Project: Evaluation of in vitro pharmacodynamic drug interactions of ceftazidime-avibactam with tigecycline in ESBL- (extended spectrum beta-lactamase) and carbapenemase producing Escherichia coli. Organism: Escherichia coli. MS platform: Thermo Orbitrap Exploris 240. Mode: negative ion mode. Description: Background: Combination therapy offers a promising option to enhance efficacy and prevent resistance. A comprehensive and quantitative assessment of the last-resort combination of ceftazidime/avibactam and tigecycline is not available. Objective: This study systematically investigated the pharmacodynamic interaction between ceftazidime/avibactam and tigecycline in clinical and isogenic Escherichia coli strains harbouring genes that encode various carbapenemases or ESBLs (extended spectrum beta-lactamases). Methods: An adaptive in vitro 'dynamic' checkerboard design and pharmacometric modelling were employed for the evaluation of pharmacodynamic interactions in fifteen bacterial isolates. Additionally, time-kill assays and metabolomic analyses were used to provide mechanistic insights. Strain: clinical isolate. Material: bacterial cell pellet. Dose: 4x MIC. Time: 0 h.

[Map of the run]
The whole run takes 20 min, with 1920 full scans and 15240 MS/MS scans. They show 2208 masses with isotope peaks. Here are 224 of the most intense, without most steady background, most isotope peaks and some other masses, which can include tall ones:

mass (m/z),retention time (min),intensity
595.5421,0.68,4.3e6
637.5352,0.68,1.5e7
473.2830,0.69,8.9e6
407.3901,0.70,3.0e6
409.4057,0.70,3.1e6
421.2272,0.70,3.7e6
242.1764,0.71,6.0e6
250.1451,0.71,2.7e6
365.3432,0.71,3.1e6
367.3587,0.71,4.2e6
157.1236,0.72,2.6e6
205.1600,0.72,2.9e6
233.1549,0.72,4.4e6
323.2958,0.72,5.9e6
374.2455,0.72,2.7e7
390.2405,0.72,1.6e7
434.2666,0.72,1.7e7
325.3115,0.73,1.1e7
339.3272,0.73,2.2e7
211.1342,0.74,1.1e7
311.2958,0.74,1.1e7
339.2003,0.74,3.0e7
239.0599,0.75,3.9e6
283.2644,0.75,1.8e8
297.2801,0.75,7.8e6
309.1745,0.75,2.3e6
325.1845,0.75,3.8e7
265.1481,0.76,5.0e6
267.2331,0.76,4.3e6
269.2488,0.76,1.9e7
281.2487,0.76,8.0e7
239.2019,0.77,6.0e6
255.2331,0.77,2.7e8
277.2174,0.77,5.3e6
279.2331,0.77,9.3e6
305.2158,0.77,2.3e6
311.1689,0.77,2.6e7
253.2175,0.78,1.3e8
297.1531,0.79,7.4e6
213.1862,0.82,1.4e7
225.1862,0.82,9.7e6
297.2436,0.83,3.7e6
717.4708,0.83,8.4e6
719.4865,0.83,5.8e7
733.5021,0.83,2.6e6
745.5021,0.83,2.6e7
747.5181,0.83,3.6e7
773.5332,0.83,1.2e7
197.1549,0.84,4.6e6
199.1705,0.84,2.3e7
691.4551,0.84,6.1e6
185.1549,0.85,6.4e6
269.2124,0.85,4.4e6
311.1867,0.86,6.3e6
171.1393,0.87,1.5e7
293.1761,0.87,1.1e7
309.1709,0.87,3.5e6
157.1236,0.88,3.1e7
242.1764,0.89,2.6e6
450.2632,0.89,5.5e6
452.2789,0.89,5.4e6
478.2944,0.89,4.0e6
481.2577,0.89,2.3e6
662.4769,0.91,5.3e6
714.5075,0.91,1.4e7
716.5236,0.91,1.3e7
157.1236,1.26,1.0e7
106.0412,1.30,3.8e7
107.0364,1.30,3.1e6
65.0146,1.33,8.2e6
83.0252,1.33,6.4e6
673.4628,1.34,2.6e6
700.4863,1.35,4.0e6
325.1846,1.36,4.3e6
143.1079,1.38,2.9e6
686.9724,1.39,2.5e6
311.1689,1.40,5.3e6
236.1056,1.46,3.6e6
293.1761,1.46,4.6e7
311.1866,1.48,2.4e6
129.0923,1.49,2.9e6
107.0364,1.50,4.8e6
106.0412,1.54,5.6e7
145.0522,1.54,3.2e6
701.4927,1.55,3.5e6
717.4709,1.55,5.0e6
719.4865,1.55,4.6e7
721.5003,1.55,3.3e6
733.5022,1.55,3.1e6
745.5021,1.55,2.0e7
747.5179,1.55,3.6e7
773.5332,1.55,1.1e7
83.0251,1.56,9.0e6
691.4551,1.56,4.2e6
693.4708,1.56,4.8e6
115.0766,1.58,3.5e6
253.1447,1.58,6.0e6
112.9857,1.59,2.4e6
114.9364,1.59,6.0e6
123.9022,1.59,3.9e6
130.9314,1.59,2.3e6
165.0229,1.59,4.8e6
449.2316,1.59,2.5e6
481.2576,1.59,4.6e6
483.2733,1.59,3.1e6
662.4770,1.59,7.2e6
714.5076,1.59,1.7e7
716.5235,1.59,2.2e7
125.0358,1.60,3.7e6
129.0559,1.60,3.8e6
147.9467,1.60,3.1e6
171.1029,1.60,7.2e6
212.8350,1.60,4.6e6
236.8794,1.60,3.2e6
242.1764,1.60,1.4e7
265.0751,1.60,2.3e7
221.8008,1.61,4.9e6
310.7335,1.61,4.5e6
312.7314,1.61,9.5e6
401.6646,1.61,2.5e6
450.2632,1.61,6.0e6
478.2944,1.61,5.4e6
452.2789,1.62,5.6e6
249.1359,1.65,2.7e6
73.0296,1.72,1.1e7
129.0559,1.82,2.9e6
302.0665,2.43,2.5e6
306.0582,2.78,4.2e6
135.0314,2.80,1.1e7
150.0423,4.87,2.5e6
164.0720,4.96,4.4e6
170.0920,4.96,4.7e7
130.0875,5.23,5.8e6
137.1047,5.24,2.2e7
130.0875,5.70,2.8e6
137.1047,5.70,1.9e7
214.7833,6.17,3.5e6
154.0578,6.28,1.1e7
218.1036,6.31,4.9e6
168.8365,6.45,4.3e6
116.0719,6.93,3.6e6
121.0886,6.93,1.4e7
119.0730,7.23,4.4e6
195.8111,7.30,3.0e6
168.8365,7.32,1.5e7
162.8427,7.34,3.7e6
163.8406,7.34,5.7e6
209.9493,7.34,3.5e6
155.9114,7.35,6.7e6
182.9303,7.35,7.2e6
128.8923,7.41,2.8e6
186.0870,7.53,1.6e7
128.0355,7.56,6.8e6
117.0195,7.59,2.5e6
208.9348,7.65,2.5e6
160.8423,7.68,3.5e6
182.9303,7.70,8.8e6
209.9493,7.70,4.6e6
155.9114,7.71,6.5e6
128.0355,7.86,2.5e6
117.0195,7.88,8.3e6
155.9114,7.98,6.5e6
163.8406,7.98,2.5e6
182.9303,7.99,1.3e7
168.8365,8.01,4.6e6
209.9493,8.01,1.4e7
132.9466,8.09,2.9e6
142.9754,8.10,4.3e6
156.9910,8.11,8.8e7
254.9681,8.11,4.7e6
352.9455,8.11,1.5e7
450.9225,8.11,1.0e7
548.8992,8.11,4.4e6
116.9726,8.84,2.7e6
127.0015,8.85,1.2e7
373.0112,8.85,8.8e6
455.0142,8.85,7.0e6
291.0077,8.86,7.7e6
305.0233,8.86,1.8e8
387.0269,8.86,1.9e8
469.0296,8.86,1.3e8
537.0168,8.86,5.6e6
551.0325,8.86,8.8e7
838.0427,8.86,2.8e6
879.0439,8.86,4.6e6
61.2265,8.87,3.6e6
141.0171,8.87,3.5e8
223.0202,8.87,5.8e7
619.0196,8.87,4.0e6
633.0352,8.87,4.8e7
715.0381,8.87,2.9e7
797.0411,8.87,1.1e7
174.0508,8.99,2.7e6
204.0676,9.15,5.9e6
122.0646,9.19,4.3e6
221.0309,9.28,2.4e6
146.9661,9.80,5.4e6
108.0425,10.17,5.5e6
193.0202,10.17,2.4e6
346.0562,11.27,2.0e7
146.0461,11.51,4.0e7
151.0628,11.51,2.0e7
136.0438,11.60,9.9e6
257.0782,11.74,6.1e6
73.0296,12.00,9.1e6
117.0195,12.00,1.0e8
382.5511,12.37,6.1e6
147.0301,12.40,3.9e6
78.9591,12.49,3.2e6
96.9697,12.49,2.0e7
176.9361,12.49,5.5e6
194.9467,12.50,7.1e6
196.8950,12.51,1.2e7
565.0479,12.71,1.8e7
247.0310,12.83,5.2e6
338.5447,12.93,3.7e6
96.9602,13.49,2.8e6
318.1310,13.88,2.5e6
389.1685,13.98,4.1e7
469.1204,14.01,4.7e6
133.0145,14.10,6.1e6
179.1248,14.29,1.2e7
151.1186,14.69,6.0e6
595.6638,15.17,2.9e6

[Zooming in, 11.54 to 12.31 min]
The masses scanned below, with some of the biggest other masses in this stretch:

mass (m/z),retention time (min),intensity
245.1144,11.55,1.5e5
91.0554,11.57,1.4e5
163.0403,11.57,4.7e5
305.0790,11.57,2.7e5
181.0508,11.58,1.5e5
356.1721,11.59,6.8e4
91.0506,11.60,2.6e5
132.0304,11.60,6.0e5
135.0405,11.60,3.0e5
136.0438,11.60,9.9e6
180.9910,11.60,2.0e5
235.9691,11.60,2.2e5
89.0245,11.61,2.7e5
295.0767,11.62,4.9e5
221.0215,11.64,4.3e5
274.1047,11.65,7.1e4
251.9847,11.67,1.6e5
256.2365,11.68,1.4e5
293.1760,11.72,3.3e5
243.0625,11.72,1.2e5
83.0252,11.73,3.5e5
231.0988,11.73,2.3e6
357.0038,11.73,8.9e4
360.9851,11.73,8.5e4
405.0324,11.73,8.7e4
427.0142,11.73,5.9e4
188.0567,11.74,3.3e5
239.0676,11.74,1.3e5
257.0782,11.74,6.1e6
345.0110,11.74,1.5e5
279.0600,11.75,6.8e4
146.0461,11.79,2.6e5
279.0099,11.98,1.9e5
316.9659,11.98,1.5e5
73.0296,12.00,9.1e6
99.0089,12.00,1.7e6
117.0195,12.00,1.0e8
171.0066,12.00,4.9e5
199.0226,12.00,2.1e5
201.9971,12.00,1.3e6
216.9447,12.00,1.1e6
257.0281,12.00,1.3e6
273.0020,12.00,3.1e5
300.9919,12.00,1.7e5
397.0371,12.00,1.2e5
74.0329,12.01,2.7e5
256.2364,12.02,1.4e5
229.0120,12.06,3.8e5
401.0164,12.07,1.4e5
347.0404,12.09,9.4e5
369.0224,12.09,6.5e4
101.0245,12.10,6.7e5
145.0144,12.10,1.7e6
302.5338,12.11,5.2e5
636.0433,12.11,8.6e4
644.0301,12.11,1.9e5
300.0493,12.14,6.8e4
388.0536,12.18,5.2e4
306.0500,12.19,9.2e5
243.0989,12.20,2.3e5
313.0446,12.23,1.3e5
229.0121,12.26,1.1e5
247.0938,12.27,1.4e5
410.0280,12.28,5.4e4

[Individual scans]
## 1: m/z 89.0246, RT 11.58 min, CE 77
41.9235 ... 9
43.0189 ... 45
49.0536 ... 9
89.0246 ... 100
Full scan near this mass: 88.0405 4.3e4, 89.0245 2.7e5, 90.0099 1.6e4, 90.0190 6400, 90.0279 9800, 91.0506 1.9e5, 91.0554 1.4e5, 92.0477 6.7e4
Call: Composition C3H5O3-; not identified further.
Peak assignments: 89.0246 precursor | 43.0189 C2H3O-

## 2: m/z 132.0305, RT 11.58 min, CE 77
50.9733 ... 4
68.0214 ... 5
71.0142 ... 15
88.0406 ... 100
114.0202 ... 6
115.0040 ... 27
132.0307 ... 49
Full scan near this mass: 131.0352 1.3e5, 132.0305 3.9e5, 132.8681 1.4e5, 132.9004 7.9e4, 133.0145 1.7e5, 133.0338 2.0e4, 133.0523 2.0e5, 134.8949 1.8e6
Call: [M-H]- of C4H7NO4: Aspartic acid, NC(CC(=O)O)C(=O)O.
Structure candidates for C4H7NO4 [M-H]-, most likely first: 97% Aspartic acid, NC(CC(=O)O)C(=O)O | 3% other
Peak assignments: 132.0307 precursor | 115.0040 C4H3O4- | 114.0202 C4H4NO3- | 88.0406 C3H6NO2- | 71.0142 C3H3O2-

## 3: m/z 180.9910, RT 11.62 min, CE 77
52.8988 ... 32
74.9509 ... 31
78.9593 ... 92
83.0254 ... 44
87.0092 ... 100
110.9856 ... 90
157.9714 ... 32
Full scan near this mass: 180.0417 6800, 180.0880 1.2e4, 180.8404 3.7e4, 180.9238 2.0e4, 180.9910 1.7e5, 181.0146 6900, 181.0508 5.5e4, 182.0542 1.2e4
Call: Ion C4H6O6P-, likely [M-H]- of C4H7O6P; structure open.
Structure candidates for C4H7O6P [M-H]-, most likely first: 47% 2-[hydroxy(methoxy)phosphoryl]oxyprop-2-enoic acid, C=C(OP(=O)(O)OC)C(=O)O | 3% COP(=O)(O)OC(=O)C(C)=O (in silico) | 50% other
Peak assignments: 110.9856 CH4O4P- | 87.0092 C3H3O3- | 78.9593 O3P-

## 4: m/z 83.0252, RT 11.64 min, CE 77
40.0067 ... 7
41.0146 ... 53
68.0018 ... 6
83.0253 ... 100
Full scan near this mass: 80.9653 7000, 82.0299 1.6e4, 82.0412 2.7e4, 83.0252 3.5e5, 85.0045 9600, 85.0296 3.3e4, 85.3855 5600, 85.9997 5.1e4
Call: Ion C3H3N2O-, likely [M-H]- of C3H4N2O; structure open.
Structure candidates for C3H4N2O [M-H]-, most likely first: 43% N-cyanoacetamide, CC(=O)NC#N | 57% other
Peak assignments: 83.0253 precursor | 68.0018 C2N2O-•

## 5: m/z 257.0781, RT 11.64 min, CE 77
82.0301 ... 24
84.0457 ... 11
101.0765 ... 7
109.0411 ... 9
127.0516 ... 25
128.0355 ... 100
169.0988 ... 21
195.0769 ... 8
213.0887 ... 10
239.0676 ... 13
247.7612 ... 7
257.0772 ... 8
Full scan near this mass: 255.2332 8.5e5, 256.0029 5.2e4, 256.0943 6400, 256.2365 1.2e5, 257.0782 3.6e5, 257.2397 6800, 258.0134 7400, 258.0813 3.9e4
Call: Composition C10H13N2O6-; not identified further.
Peak assignments: 257.0772 precursor | 239.0676 C10H11N2O5- | 213.0887 C9H13N2O4- | 195.0769 C9H11N2O3- | 169.0988 C8H13N2O2- | 128.0355 C5H6NO3- | 127.0516 C5H7N2O2- | 109.0411 C5H5N2O- | 84.0457 C4H6NO- | 82.0301 C4H4NO-

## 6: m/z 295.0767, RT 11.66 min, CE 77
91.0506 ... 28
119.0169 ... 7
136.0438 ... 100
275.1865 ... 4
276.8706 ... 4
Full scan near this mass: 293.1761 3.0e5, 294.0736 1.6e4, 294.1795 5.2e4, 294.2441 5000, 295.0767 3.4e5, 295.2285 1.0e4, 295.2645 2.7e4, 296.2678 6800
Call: Formula candidates: C13H15N2O4S- 0.13. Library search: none.

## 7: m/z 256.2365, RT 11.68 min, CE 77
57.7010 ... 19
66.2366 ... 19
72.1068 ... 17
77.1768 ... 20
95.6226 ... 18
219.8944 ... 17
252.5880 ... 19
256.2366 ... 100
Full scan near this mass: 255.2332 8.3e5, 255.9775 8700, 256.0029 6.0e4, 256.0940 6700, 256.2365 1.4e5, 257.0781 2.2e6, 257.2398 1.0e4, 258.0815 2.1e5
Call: Best ion formula, uncertain: C16H31O2-. What was isolated is the M+1 isotope of that ion.

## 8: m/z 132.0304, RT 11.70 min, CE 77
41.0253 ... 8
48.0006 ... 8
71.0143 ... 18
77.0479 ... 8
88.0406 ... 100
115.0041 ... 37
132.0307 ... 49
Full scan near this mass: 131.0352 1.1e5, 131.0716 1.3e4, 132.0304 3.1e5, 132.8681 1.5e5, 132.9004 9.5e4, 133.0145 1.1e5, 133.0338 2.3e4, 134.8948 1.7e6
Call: [M-H]- of C4H7NO4: Aspartic acid, NC(CC(=O)O)C(=O)O.
Structure candidates for C4H7NO4 [M-H]-, most likely first: 96% Aspartic acid, NC(CC(=O)O)C(=O)O | 4% other
Peak assignments: 132.0307 precursor | 115.0041 C4H3O4- | 88.0406 C3H6NO2- | 71.0143 C3H3O2-

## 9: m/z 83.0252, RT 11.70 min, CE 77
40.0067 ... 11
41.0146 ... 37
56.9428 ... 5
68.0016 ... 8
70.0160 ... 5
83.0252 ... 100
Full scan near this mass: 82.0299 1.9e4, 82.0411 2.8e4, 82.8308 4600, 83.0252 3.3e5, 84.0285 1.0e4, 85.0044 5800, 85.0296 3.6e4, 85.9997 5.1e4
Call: Ion C3H3N2O-, likely [M-H]- of C3H4N2O; structure open.
Structure candidates for C3H4N2O [M-H]-, most likely first: 43% N-cyanoacetamide, CC(=O)NC#N | 57% other
Peak assignments: 83.0252 precursor | 68.0016 C2N2O-•

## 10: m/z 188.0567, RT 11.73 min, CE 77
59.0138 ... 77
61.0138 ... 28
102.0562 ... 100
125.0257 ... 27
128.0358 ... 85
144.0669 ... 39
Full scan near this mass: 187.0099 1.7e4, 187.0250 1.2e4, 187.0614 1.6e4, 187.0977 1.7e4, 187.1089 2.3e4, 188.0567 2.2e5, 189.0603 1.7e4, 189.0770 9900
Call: Composition C7H10NO5-; not identified further.
Peak assignments: 144.0669 C6H10NO3- | 128.0358 C5H6NO3- | 102.0562 C4H8NO2- | 59.0138 C2H3O2-

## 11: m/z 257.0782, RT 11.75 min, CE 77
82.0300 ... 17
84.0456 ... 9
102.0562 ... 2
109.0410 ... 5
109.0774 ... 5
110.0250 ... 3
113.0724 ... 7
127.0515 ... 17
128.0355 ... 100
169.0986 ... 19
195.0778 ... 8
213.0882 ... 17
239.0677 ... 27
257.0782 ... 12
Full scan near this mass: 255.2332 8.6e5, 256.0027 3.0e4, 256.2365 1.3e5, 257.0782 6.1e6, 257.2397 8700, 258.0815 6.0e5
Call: Comes out with scan 10, and the two masses fit one molecule, C5H7NO3, as [M+CH3COO]- there and [2M-H]- here. That would make the ion C10H13N2O6-.
Peak assignments: 257.0782 precursor | 239.0677 C10H11N2O5- | 213.0882 C9H13N2O4- | 195.0778 C9H11N2O3- | 169.0986 C8H13N2O2- | 128.0355 C5H6NO3- | 127.0515 C5H7N2O2- | 113.0724 C5H9N2O- | 109.0774 C6H9N2- | 109.0410 C5H5N2O- | 84.0456 C4H6NO- | 82.0300 C4H4NO-

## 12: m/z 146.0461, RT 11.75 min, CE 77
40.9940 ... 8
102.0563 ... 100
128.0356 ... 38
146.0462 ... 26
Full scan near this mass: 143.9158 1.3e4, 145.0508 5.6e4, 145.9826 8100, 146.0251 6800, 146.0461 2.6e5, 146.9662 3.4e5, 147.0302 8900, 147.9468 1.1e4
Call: Ion C5H8NO4-, likely [M-H]- of C5H9NO4; structure open.
Structure candidates for C5H9NO4 [M-H]-, most likely first: 46% glutamic acid, NC(CCC(=O)O)C(=O)O | 10% threo-beta-Methylaspartic acid, CC(C(=O)O)C(N)C(=O)O | 7% 3-Aminopentanedioic acid, NC(CC(=O)O)CC(=O)O | 6% N-methyl-d-aspartic acid, CNC(CC(=O)O)C(=O)O | 31% other
Peak assignments: 146.0462 precursor | 128.0356 C5H6NO3- | 102.0563 C4H8NO2-

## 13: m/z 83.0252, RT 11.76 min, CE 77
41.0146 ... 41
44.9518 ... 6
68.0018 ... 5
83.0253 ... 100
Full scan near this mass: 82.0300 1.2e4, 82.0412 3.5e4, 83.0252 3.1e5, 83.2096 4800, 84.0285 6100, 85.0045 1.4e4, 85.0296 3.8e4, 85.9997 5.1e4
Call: Composition C3H3N2O-; not identified further.
Peak assignments: 83.0253 precursor | 68.0018 C2N2O-•

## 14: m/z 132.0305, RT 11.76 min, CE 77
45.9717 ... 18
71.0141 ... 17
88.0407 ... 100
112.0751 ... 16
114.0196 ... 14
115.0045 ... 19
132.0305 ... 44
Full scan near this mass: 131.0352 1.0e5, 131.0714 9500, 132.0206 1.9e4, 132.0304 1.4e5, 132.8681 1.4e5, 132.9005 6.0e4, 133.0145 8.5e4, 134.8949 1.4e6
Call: [M-H]- of C4H7NO4: Aspartic acid, NC(CC(=O)O)C(=O)O.
Structure candidates for C4H7NO4 [M-H]-, most likely first: 95% Aspartic acid, NC(CC(=O)O)C(=O)O | 5% other
Peak assignments: 132.0305 precursor | 115.0045 C4H3O4- | 114.0196 C4H4NO3- | 88.0407 C3H6NO2- | 71.0141 C3H3O2-

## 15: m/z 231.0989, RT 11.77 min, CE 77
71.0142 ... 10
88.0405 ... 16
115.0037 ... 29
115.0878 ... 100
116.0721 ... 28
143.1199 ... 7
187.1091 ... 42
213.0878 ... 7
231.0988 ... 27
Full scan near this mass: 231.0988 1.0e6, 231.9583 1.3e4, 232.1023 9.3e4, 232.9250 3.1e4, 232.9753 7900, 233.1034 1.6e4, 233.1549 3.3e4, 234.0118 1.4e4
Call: Composition C9H15N2O5-; not identified further. Likely class: Carboxylic acids and derivatives.
Peak assignments: 231.0988 precursor | 213.0878 C9H13N2O4- | 187.1091 C8H15N2O3- | 143.1199 C7H15N2O- | 116.0721 C5H10NO2- | 115.0878 C5H11N2O- | 115.0037 C4H3O4- | 88.0405 C3H6NO2- | 71.0142 C3H3O2-

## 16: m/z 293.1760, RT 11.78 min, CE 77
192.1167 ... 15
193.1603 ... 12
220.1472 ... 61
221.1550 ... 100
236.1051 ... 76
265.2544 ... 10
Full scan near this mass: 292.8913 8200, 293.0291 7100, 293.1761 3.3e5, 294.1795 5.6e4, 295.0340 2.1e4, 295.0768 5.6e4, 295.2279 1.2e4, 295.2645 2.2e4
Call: Precursor ion composition C17H25O4-; no structure assigned.
Peak assignments: 236.1051 C13H16O4-• | 221.1550 C14H21O2- | 220.1472 C14H20O2-• | 193.1603 C13H21O- | 192.1167 C12H16O2-•

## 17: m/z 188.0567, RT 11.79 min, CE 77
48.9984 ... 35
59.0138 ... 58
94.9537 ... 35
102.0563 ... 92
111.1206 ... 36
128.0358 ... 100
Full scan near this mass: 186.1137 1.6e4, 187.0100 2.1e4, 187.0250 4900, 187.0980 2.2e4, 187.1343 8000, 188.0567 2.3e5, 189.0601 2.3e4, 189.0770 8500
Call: Composition C7H10NO5-; not identified further.
Peak assignments: 128.0358 C5H6NO3- | 102.0563 C4H8NO2- | 59.0138 C2H3O2-

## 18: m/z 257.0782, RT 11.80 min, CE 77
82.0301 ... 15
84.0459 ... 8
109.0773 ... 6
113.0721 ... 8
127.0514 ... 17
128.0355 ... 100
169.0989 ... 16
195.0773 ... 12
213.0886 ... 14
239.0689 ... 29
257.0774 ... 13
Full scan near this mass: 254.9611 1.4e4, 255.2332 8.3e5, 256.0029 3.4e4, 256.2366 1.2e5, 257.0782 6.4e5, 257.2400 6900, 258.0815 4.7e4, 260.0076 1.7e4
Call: Appears at about the same time as scan 10, and together they fit one molecule, C5H7NO3, as [M+CH3COO]- there and [2M-H]- here. That would make the ion C10H13N2O6-.
Peak assignments: 257.0774 precursor | 213.0886 C9H13N2O4- | 195.0773 C9H11N2O3- | 169.0989 C8H13N2O2- | 128.0355 C5H6NO3- | 127.0514 C5H7N2O2- | 113.0721 C5H9N2O- | 109.0773 C6H9N2- | 84.0459 C4H6NO- | 82.0301 C4H4NO-

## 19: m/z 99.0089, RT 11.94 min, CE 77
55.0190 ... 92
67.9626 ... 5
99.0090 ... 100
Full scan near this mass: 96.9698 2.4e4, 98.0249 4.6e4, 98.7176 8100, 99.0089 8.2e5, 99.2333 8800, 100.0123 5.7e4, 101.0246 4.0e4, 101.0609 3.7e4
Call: Ion C4H3O3-, likely [M-H]- of C4H4O3; structure open.
Structure candidates for C4H4O3 [M-H]-, most likely first: 8% Succinic anhydride, O=C1CCC(=O)O1 | 8% 4-oxooxetane-2-carbaldehyde, O=CC1CC(=O)O1 | 3% O=C(O)C1=CC1O (in silico) | 81% other
Peak assignments: 99.0090 precursor | 55.0190 C3H3O-

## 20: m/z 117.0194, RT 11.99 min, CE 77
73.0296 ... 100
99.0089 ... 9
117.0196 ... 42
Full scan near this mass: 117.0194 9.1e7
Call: Tentatively Succinic acid, O=C(O)CCC(=O)O or a related isomer (C4H6O4, [M-H]-).
Structure candidates for C4H6O4 [M-H]-, most likely first: 44% Succinic acid, O=C(O)CCC(=O)O | 56% other
Peak assignments: 117.0196 precursor | 99.0089 C4H3O3- | 73.0296 C3H5O2-

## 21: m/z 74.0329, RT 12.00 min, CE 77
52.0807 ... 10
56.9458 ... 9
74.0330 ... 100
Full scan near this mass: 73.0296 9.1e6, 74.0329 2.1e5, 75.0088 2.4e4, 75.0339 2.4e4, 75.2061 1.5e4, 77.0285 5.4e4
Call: Best ion formula, uncertain: C3H5O2-. What was isolated is the M+1 isotope of that ion.

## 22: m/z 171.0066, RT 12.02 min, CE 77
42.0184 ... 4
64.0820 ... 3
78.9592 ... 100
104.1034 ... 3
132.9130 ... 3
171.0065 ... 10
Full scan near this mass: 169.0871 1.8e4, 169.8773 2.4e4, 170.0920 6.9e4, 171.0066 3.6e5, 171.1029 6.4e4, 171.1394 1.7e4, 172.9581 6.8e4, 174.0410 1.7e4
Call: Ion C3H8O6P-, likely [M-H]- of C3H9O6P; structure open.
Structure candidates for C3H9O6P [M-H]-, most likely first: 36% Glycerol 3-phosphate, O=P(O)(O)OCC(O)CO | 10% Glycerol 2-phosphate, O=P(O)(O)OC(CO)CO | 4% dimethoxymethyl dihydrogen phosphate, COC(OC)OP(=O)(O)O | 50% other
Peak assignments: 171.0065 precursor | 78.9592 O3P-

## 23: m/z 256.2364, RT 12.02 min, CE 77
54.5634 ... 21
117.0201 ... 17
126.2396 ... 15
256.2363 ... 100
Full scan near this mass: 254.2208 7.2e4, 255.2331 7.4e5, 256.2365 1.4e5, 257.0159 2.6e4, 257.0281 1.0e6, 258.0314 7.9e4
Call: Best ion formula, uncertain: C16H31O2-. What was isolated is the M+1 isotope of that ion.

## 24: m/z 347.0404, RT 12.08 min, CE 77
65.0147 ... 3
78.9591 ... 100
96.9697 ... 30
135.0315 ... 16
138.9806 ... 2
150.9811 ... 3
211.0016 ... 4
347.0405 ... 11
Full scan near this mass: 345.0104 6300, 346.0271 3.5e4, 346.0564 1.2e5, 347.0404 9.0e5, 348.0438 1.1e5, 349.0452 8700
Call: Inosine-5'-monophosphate, C10H13N4O8P, [M-H]-, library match (level 2). SMILES OC1C(COP(=O)(O)O)OC(n2cnc3c(=O)nc[nH]c32)C1O.
Peak assignments: 347.0405 precursor | 211.0016 C5H8O7P- (*C1OC(COP(=O)(O)O)C(O)C1O) | 135.0315 C5H3N4O- (*n1cnc2c(=O)nc[nH]c21) | 96.9697 H2O4P- dihydrogen phosphate | 78.9591 O3P- metaphosphate

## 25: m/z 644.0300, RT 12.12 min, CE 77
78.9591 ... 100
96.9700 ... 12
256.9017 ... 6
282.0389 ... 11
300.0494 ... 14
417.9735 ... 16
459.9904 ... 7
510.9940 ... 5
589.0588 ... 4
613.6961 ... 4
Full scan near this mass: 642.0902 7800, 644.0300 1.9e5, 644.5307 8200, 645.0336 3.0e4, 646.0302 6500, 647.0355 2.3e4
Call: Reads as inorganic or metal-containing ion.

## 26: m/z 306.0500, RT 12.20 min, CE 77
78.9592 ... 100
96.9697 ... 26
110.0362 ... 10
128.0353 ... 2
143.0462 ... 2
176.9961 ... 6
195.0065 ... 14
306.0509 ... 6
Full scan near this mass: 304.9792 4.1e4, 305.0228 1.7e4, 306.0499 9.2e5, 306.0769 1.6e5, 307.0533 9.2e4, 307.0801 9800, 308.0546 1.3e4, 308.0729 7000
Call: Putatively 2'-deoxycytidine 5'-monophosphate (C9H14N3O7P, [M-H]-): c1(=O)nc(N)ccn1C1CC(O)C(COP(=O)(O)O)O1.
Peak assignments: 306.0509 precursor | 195.0065 C5H8O6P- (*C1CC(O)C(COP(=O)(O)O)O1) | 176.9961 C5H6O5P- | 110.0362 C4H4N3O- (*n1ccc(N)nc1=O) | 96.9697 H2O4P- dihydrogen phosphate | 78.9592 O3P- metaphosphate

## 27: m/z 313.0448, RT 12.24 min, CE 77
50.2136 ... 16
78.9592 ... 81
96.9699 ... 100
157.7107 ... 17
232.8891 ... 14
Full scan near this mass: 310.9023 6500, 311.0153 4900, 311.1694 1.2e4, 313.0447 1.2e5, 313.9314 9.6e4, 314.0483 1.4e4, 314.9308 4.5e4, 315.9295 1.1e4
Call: Ion C8H14N2O9P-, likely [M-H]- of C8H15N2O9P; structure open.
Structure candidates for C8H15N2O9P [M-H]-, most likely first: 43% Phosphoribosyl-N-formylglycineamide, O=CNCC(=O)NC1OC(COP(=O)(O)O)C(O)C1O | 5% NC(=O)CNC(=O)C1OC(COP(=O)(O)O)C(O)C1O | 52% other
Peak assignments: 96.9699 H2O4P- | 78.9592 O3P-

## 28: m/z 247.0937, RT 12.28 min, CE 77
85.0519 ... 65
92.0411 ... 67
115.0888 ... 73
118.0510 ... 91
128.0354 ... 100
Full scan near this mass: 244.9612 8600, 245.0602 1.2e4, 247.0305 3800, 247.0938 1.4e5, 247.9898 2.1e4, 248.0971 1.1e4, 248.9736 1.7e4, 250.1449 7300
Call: Best ion formula, uncertain: C9H15N2O6-.
Peak assignments: 128.0354 C5H6NO3- | 118.0510 C4H8NO3- | 115.0888 C5H11N2O-

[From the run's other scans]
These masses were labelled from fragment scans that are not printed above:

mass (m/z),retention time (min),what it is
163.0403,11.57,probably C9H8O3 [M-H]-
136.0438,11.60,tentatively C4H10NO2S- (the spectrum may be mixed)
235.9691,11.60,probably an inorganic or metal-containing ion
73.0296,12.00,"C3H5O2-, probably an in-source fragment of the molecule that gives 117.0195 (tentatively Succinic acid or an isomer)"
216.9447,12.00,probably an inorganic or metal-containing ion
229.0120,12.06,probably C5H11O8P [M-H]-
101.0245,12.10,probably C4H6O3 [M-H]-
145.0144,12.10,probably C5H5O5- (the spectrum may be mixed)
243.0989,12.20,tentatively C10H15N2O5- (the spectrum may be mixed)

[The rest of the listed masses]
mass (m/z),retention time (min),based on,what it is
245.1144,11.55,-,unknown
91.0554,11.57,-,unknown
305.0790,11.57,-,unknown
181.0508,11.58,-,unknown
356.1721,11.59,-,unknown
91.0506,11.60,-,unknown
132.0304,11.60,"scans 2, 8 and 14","Aspartic acid, C4H7NO4 [M-H]-"
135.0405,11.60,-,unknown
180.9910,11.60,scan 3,probably C4H7O6P [M-H]-
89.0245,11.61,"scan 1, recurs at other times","C3H5O3- (perhaps background, or a peak's tail)"
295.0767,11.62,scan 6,unknown
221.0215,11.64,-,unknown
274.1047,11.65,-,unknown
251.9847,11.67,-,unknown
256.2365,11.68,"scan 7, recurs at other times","perhaps an isotope peak of C16H31O2- (perhaps background, or a peak's tail)"
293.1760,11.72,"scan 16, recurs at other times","C17H25O4- (perhaps background, or a peak's tail)"
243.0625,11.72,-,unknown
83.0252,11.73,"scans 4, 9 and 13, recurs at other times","probably C3H4N2O [M-H]- (perhaps background, or a peak's tail)"
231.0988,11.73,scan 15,C9H15N2O5-
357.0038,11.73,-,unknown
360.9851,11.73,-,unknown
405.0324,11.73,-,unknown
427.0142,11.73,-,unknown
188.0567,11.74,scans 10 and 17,"C7H10NO5-, which with 257.0782 and 279.0600 fits [M+CH3COO]- of C5H7NO3"
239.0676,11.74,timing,probably an in-source fragment of the molecule that gives 257.0782 (C10H13N2O6-)
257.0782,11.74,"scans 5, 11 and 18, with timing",probably [2M-H]- of the molecule that gives 188.0567 (C5H7NO3)
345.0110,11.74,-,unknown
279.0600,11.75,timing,probably [2M+Na-2H]- of the molecule that gives 188.0567 (C5H7NO3)
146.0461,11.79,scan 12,probably C5H9NO4 [M-H]-
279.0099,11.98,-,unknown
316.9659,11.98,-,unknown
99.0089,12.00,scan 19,probably C4H4O3 [M-H]-
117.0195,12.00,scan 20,"tentatively Succinic acid or an isomer, C4H6O4 [M-H]-"
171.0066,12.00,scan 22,probably C3H9O6P [M-H]-
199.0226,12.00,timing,probably [M-H+CH3COONa]- of the molecule that gives 117.0195 (tentatively Succinic acid or an isomer)
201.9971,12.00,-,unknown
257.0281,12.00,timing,probably [2M+Na-2H]- of the molecule that gives 117.0195 (tentatively Succinic acid or an isomer)
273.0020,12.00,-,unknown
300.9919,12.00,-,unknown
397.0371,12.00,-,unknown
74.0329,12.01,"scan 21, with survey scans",probably an isotope peak of 73.0296
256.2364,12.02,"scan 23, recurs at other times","perhaps an isotope peak of C16H31O2- (perhaps background, or a peak's tail)"
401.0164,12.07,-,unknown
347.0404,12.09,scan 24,"putatively Inosine-5'-monophosphate, C10H13N4O8P [M-H]-"
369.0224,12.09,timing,probably [M+Na-2H]- of the molecule that gives 347.0404 (putatively Inosine-5'-monophosphate)
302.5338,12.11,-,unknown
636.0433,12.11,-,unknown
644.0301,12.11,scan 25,probably an inorganic or metal-containing ion
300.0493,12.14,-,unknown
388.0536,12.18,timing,probably [M-H+CH3COONa]- of the molecule that gives 306.0500 (putatively 2'-deoxycytidine 5'-monophosphate)
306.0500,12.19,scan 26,"putatively 2'-deoxycytidine 5'-monophosphate, C9H14N3O7P [M-H]-"
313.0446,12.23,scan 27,probably C8H15N2O9P [M-H]-
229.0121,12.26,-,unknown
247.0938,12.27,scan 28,tentatively C9H15N2O6-
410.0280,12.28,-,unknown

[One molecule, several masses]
- At 11.74 min, 3 masses probably come from one molecule, C5H7NO3: 188.0567 [M+CH3COO]-, 257.0782 [2M-H]- and 279.0600 [2M+Na-2H]-.
- At 12.00 min, 4 masses probably come from one molecule, tentatively Succinic acid or an isomer (C4H6O4): 117.0195 [M-H]-, 199.0226 [M-H+CH3COONa]-, 257.0281 [2M+Na-2H]- and 73.0296 fragment.
- At 12.09 min, 2 masses probably come from one molecule, putatively Inosine-5'-monophosphate (C10H13N4O8P): 347.0404 [M-H]- and 369.0224 [M+Na-2H]-.
- At 12.19 min, 2 masses probably come from one molecule, putatively 2'-deoxycytidine 5'-monophosphate (C9H14N3O7P): 306.0500 [M-H]- and 388.0536 [M-H+CH3COONa]-.